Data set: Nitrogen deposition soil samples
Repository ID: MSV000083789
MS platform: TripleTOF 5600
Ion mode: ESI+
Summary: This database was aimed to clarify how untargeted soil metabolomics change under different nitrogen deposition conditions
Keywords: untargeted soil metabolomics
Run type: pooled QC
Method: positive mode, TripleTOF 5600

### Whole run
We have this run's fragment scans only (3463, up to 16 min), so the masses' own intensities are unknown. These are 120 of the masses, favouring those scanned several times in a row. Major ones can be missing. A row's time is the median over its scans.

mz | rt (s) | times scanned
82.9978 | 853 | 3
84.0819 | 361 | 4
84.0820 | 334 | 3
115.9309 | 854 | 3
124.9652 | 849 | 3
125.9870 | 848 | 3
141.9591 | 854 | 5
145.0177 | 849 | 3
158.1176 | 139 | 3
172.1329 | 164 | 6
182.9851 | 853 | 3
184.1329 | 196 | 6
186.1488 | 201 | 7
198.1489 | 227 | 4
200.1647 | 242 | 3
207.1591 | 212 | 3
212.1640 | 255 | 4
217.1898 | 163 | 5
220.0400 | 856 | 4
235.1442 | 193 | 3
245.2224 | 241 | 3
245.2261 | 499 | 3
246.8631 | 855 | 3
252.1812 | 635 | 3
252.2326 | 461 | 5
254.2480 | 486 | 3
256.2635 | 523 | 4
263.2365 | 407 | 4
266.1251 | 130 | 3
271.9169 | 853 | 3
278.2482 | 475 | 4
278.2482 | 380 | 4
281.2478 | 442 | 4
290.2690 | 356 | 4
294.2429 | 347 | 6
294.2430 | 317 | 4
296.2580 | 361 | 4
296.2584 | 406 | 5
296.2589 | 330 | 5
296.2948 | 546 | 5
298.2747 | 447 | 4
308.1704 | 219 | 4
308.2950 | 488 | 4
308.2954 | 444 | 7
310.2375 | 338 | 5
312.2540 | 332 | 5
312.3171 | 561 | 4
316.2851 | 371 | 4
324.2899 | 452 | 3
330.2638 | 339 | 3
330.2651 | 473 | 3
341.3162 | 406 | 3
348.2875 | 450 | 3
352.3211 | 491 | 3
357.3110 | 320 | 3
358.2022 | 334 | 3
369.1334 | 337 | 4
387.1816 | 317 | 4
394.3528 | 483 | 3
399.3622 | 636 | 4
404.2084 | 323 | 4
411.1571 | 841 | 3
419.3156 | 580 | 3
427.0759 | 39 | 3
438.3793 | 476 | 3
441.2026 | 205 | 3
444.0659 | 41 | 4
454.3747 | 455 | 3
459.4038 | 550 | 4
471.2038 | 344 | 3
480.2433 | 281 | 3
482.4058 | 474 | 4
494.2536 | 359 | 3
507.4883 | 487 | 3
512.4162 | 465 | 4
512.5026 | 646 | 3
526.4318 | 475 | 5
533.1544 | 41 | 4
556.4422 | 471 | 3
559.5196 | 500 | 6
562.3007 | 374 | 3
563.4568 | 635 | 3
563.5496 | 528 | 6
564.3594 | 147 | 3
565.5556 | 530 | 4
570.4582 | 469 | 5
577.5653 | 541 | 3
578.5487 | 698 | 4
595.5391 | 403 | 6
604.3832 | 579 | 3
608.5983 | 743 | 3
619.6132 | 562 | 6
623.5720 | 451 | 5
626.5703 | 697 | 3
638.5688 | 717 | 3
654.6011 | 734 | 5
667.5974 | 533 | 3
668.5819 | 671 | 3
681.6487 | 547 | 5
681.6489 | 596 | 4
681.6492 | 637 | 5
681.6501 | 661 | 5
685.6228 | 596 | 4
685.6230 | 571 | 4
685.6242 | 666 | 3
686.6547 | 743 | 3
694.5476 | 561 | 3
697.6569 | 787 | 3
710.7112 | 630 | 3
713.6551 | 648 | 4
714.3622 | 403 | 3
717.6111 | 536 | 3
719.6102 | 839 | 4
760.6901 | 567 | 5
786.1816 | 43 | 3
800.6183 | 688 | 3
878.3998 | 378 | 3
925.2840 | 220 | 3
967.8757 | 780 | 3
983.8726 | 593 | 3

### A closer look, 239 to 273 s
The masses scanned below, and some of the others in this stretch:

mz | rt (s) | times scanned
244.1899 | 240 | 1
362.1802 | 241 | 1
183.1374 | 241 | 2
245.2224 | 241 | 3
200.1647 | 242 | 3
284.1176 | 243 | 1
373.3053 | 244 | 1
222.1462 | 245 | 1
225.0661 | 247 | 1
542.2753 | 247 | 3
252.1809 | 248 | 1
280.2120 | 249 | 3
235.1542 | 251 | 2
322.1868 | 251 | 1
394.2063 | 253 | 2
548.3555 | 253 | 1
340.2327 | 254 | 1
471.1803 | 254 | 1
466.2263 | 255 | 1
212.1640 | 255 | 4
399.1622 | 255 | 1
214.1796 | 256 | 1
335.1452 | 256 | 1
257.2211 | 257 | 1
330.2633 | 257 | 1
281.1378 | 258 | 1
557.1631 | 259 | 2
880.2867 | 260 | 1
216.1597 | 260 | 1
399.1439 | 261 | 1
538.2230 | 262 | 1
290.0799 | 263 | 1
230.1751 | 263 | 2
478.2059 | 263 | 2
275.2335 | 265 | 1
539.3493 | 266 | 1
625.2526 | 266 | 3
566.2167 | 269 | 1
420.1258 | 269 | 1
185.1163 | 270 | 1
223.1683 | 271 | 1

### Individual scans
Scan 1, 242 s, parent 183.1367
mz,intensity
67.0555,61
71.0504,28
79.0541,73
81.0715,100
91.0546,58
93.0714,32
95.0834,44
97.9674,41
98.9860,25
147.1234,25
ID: Low-mass fragments fit 79.0541 C6H7+.

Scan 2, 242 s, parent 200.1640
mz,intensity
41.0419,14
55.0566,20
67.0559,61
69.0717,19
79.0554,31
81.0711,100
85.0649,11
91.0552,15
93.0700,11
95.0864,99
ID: The ion is C11H22NO2+.
Peak assignments:
- 79.0554 C6H7+
- 81.0711 C6H9+
- 85.0649 C5H9O+
- 91.0552 C7H7+
- 93.0700 C7H9+
- 95.0864 C7H11+

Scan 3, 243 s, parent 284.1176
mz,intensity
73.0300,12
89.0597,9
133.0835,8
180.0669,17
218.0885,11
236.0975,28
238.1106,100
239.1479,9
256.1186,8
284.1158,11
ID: Low-mass fragments fit 89.0597 C4H9O2+.

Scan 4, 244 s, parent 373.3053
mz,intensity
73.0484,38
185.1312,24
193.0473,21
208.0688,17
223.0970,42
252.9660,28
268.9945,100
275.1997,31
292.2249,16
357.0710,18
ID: Not annotated.

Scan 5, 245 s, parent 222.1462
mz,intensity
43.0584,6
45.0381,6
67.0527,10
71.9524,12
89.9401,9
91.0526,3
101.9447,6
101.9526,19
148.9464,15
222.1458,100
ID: The ion is C11H21NNaO2+. This ion alone may not settle the call.

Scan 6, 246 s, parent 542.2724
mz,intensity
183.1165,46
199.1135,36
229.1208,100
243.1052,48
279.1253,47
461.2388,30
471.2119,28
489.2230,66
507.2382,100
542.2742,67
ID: The ion is C30H40NO8+. A better scan would help confirm this.
Peak assignments:
- 183.1165 C14H15+
- 199.1135 C14H15O+
- 229.1208 C15H17O2+
- 507.2382 C30H35O7+ (H2O + NH3 lost)
- 542.2742 C30H40NO8+ precursor

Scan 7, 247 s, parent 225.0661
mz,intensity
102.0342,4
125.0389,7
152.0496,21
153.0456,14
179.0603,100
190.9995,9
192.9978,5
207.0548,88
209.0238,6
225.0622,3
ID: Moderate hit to phenazine-1-carboxylic acid, O=C(O)c1cccc2nc3ccccc3nc12; C13H8N2O2 as [M+H]+. The formula is firmer than the structure. Compound class: Organoheterocyclic compounds > Diazanaphthalenes.
Peak assignments:
- 102.0342 C7H4N+
- 152.0496 C11H6N+ (C2H3NO2 lost)
- 179.0603 C12H7N2+ (CH2O2 lost)
- 207.0548 C13H7N2O+ (H2O lost)

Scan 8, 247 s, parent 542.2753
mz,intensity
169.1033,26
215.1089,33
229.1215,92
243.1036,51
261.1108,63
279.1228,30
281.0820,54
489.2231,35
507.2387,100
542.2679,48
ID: Ion formula probably C30H40NO8+.
Peak assignments:
- 229.1215 C15H17O2+
- 243.1036 C15H15O3+
- 261.1108 C15H17O4+
- 279.1228 C15H19O5+
- 281.0820 C17H13O4+
- 507.2387 C30H35O7+ (H2O + NH3 lost)

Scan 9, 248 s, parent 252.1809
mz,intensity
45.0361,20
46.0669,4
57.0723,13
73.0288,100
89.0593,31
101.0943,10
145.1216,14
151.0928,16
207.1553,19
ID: The ion is C11H26NO5+. This ion alone may not settle the call.
Peak assignments:
- 73.0288 C3H5O2+
- 89.0593 C4H9O2+
- 145.1216 C8H17O2+

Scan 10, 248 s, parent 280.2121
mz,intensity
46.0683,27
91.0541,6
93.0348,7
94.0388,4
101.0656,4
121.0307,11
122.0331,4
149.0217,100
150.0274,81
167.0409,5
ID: Not annotated.

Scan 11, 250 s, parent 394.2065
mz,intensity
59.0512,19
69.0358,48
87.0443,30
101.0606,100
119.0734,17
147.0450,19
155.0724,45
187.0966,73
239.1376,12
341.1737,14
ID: Ion formula probably C17H32NO9+.
Peak assignments:
- 87.0443 C4H7O2+
- 101.0606 C5H9O2+
- 147.0450 C9H7O2+
- 187.0966 C9H15O4+

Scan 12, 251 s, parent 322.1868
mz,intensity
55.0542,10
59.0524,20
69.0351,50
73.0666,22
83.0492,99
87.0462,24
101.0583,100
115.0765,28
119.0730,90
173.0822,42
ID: The ion is C14H28NO7+. Likely class: Carboxylic acids and derivatives.
Peak assignments:
- 55.0542 C4H7+
- 83.0492 C5H7O+
- 115.0765 C6H11O2+
- 173.0822 C8H13O4+

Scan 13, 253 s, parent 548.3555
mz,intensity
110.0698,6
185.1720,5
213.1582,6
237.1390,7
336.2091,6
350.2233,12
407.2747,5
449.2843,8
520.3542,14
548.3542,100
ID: Ion formula probably C27H46N7O5+. A better scan would help confirm this.
Peak assignments:
- 237.1390 C16H17N2+
- 407.2747 C20H35N6O3+
- 449.2843 C22H37N6O4+ (C5H9NO lost)
- 548.3542 C27H46N7O5+ precursor

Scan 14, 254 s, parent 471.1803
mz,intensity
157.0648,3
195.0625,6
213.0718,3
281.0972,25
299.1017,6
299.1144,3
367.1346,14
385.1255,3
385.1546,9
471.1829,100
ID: The ion is C20H32NaO11+.

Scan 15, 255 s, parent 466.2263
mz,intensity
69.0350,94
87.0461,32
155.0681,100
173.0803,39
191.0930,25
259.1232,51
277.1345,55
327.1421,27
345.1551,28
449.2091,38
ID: Ion formula probably C20H36NO11+. A better scan would help confirm this. Much of the strong signal is not assigned to this ion.

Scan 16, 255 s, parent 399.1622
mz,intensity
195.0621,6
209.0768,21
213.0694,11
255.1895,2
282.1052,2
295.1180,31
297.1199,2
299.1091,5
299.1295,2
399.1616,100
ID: Ion formula probably C17H28NaO9+.
Peak assignments:
- 195.0621 C8H12NaO4+
- 299.1091 C12H20NaO7+
- 399.1616 C17H28NaO9+ precursor

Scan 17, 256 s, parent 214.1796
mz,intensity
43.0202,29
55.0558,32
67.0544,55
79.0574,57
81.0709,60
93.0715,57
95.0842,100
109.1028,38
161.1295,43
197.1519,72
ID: The ion is C12H24NO2+. A better scan would help confirm this.

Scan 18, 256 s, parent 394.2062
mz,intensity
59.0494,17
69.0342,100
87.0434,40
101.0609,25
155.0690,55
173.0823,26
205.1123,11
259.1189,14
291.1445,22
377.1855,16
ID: C17H32NO9+; most likely C17H28O9 as [M+NH4]+. No structure assigned. Likely class: Carboxylic acids and derivatives.
Chance of each structure for C17H28O9 [M+NH4]+:
- COC(=O)CC(C)OC(=O)CC(C)OC(=O)CC(C)OC(=O)CC(C)O (in silico), p=0.18
- none of these, p=0.82
Peak assignments:
- 59.0494 C3H7O+
- 69.0342 C4H5O+
- 87.0434 C4H7O2+
- 101.0609 C5H9O2+
- 173.0823 C8H13O4+
- 259.1189 C12H19O6+
- 291.1445 C13H23O7+

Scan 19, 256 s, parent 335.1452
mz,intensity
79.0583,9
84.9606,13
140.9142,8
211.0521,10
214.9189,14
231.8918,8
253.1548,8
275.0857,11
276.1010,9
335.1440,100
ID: Unassigned.

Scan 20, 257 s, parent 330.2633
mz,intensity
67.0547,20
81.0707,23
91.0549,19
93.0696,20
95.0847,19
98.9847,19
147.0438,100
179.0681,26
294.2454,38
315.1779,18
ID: The ion is C18H36NO4+.

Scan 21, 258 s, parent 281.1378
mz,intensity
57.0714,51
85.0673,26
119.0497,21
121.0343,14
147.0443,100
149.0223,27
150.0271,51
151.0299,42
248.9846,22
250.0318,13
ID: C15H21O5+; most likely C15H20O5 as [M+H]+. No structure assigned. Much of the strong signal is not assigned to this ion.

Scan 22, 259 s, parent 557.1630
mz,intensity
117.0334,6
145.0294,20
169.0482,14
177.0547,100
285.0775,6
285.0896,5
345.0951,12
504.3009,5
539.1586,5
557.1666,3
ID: The ion is C28H29O12+. Likely class: Cinnamic acids and derivatives.
Peak assignments:
- 117.0334 C8H5O+
- 145.0294 C9H5O2+
- 177.0547 C10H9O3+
- 285.0775 C16H13O5+
- 285.0896 C20H13O2+
- 345.0951 C18H17O7+
- 539.1586 C28H27O11+ (H2O lost)
- 557.1666 C28H29O12+ precursor

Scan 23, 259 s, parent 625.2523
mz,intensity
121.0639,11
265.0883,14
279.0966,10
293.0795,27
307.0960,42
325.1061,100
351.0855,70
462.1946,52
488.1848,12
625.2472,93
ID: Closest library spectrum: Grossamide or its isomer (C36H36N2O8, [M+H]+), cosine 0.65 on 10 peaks; too weak to name it.

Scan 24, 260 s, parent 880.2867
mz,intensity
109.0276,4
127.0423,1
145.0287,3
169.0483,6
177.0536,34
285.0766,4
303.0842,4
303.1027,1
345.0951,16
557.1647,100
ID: Tentatively COc1cc(C=CC(=O)OCC2OC(COC(C)=O)(OC3OC(COC(C)=O)C(OC(C)=O)C(O)C3OC(C)=O)C(OC(=O)C=Cc3ccc(O)c(OC)c3)C2O)ccc1O or a related isomer (C40H46O21, [M+NH4]+). Likely class: Carboxylic acids and derivatives.
Peak assignments:
- 169.0483 C8H9O4+
- 177.0536 C10H9O3+
- 285.0766 C16H13O5+
- 303.0842 C16H15O6+
- 345.0951 C18H17O7+
- 557.1647 C28H29O12+

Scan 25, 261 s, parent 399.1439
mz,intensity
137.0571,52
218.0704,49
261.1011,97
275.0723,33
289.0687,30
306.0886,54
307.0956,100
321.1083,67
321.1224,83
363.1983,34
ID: The ion is C22H23O7+. A better scan would help confirm this. Much of the strong signal is not assigned to this ion.

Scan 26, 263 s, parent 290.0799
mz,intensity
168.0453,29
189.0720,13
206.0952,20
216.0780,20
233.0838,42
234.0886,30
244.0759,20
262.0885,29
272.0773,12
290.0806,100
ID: C18H12NO3+; most likely C18H11NO3 as [M+H]+. No structure assigned.
Chance of each structure for C18H11NO3 [M+H]+:
- O=C1C(=O)c2c([nH]c3ccccc23)C1=Cc1ccc(O)cc1, p=0.22
- 6-hydroxy-4-(1H-indol-3-yl)naphthalene-1,2-dione, O=C1C=C(c2c[nH]c3ccccc23)c2cc(O)ccc2C1=O, p=0.03
- none of these, p=0.75
Peak assignments:
- 168.0453 C11H6NO+
- 206.0952 C15H12N+ (C3O3 lost)
- 244.0759 C17H10NO+ (CH2O2 lost)
- 262.0885 C17H12NO2+ (CO lost)
- 290.0806 C18H12NO3+ precursor

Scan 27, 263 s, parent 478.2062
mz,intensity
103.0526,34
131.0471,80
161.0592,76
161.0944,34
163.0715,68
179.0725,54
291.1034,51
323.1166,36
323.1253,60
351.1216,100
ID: Ion formula probably C24H32NO9+. This ion alone may not settle the call. Much of the strong signal is not assigned to this ion.

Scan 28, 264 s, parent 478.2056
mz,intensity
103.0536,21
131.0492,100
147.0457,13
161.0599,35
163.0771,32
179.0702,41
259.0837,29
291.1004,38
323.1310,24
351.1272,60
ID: Ion formula probably C24H32NO9+. This ion alone may not settle the call.
Peak assignments:
- 103.0536 C8H7+
- 131.0492 C9H7O+
- 161.0599 C10H9O2+
- 179.0702 C10H11O3+

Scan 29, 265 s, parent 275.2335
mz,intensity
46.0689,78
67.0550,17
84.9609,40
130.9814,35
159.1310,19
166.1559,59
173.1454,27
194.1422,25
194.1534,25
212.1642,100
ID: Low-mass fragments fit 67.0550 C5H7+.

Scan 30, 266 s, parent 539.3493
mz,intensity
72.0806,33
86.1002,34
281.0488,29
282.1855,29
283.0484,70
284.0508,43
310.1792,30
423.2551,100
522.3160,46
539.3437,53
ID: Low-mass fragments fit 72.0806 C4H10N+.

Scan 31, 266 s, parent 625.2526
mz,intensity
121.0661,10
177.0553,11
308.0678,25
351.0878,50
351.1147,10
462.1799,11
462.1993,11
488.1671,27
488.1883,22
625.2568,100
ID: C36H37N2O8+; most likely C36H36N2O8 as [M+H]+. No structure assigned.
Chance of each structure for C36H36N2O8 [M+H]+:
- Grossamide or its isomer, COc1cc(C2Oc3c(OC)cc(C=CC(=O)NCCc4ccc(O)cc4)cc3C2C(=O)NCCc2ccc(O)cc2)ccc1O, p=0.17
- COc1cc(C=C(Oc2ccc(C=CC(=O)NCCc3ccc(O)cc3)cc2OC)C(=O)NCCc2ccc(O)cc2)ccc1O, p=0.16
- COc1cc(C=C(C(=O)NCCc2ccc(O)cc2)C(=Cc2ccc(O)c(OC)c2)C(=O)NCCc2ccc(O)cc2)ccc1O, p=0.14
- Cannabisin D, COc1cc(C2c3cc(O)c(OC)cc3C=C(C(=O)NCCc3ccc(O)cc3)C2C(=O)NCCc2ccc(O)cc2)ccc1O, p=0.04
- COc1ccc(C=C(Oc2ccc(C=CC(=O)NCCc3ccc(O)cc3)cc2OC)C(=O)NCCc2ccc(O)cc2)cc1O, p=0.04
- none of these, p=0.45
Peak assignments:
- 121.0661 C8H9O+
- 177.0553 C10H9O3+
- 351.0878 C20H15O6+
- 351.1147 C23H15N2O2+
- 488.1671 C28H26NO7+
- 488.1883 C32H26NO4+
- 625.2568 C36H37N2O8+ precursor

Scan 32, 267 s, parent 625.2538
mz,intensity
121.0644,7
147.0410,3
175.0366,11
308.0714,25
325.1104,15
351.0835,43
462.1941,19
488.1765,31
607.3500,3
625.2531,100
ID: [M+H]+ of C36H36N2O8; probably Grossamide or its isomer, COc1cc(C2Oc3c(OC)cc(C=CC(=O)NCCc4ccc(O)cc4)cc3C2C(=O)NCCc2ccc(O)cc2)ccc1O or a near isomer. A better scan would help confirm this.
Chance of each structure for C36H36N2O8 [M+H]+:
- Grossamide or its isomer, COc1cc(C2Oc3c(OC)cc(C=CC(=O)NCCc4ccc(O)cc4)cc3C2C(=O)NCCc2ccc(O)cc2)ccc1O, p=0.30
- COc1cc(C=C(C(=O)NCCc2ccc(O)cc2)C(=Cc2ccc(O)c(OC)c2)C(=O)NCCc2ccc(O)cc2)ccc1O, p=0.04
- COc1cc(O)cc(C2Oc3c(OC)cc(C=CC(=O)NCCc4ccc(O)cc4)cc3C2C(=O)NCCc2ccc(O)cc2)c1, p=0.03
- none of these, p=0.63
Peak assignments:
- 121.0644 C8H9O+
- 147.0410 C4H7N2O4+
- 175.0366 C5H7N2O5+
- 351.0835 C15H15N2O8+
- 625.2531 C36H37N2O8+ precursor

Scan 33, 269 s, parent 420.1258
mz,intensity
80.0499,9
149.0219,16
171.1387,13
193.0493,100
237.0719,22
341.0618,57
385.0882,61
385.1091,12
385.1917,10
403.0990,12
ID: Tentative formulas, best first: C15H22N3O11+, score 0.50. Neutral losses: NH3 to 403.0990, H2O + NH3 to 385.0882. Low-mass fragments fit 80.0499 C5H6N+.

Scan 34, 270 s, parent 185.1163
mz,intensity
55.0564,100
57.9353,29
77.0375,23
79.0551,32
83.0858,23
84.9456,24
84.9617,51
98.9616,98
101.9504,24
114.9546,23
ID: Ion formula probably C10H17O3+. A better scan would help confirm this. Much of the strong signal is not assigned to this ion.

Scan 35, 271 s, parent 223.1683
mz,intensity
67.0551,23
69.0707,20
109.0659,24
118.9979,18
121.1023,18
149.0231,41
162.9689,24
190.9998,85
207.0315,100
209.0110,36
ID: C14H23O2+; most likely C14H22O2 as [M+H]+. No structure assigned. Much of the strong signal is not assigned to this ion.

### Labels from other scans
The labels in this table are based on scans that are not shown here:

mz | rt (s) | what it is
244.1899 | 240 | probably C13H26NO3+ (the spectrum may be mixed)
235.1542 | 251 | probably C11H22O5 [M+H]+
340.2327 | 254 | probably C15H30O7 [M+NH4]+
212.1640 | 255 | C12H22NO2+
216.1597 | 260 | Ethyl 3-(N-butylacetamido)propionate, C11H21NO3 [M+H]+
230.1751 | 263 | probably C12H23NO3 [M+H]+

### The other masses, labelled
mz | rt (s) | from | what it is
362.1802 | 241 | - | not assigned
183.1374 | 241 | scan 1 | not assigned
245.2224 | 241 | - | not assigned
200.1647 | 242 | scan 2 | C11H22NO2+
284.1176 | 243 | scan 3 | not assigned
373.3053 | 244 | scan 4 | not assigned
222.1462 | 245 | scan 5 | probably C11H21NNaO2+
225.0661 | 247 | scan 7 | tentatively phenazine-1-carboxylic acid or an isomer, C13H8N2O2 [M+H]+
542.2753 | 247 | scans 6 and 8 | probably C30H40NO8+
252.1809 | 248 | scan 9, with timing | probably [M+NH4]+ of the molecule that gives 235.1542 (C11H22O5)
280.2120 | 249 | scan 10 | not assigned
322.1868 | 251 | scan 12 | C14H28NO7+
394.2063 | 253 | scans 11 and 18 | probably C17H28O9 [M+NH4]+
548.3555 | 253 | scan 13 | tentatively C27H46N7O5+
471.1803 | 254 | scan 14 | probably C20H32NaO11+
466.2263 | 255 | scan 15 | tentatively C20H36NO11+ (the spectrum may be mixed)
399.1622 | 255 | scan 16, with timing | probably [M+Na]+ of the molecule that gives 394.2063 (C17H28O9)
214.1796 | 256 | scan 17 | probably C12H24NO2+
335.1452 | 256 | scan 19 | not assigned
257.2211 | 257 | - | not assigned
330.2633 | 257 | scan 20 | probably C18H36NO4+
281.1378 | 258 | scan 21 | probably C15H20O5 [M+H]+ (the spectrum may be mixed)
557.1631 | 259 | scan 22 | C28H29O12+
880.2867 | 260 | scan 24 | tentatively COc1cc(C=CC(=O)OCC2OC(COC(C)=O)(OC3OC(COC(C)=O)C(OC(C)=O)C(O)C3OC(C)=O)C(OC(=O)C=Cc3ccc(O)c(OC)c3)C2O)ccc1O or an isomer, C40H46O21 [M+NH4]+
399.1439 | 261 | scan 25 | probably C22H23O7+ (the spectrum may be mixed)
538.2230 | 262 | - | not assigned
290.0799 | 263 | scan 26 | probably C18H11NO3 [M+H]+
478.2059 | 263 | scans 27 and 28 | tentatively C24H32NO9+ (the spectrum may be mixed)
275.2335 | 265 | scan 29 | not assigned
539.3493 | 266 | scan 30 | not assigned
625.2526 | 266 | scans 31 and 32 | likely Grossamide or its isomer, C36H36N2O8 [M+H]+
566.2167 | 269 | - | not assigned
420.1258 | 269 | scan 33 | not assigned
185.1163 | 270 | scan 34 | tentatively C10H17O3+ (the spectrum may be mixed)
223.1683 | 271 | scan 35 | probably C14H22O2 [M+H]+ (the spectrum may be mixed)

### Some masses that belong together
- At 251 s, 2 masses probably come from one molecule, C11H22O5: 235.1542 [M+H]+ and 252.1809 [M+NH4]+.
- At 253 s, 2 masses probably come from one molecule, C17H28O9: 394.2063 [M+NH4]+ and 399.1622 [M+Na]+.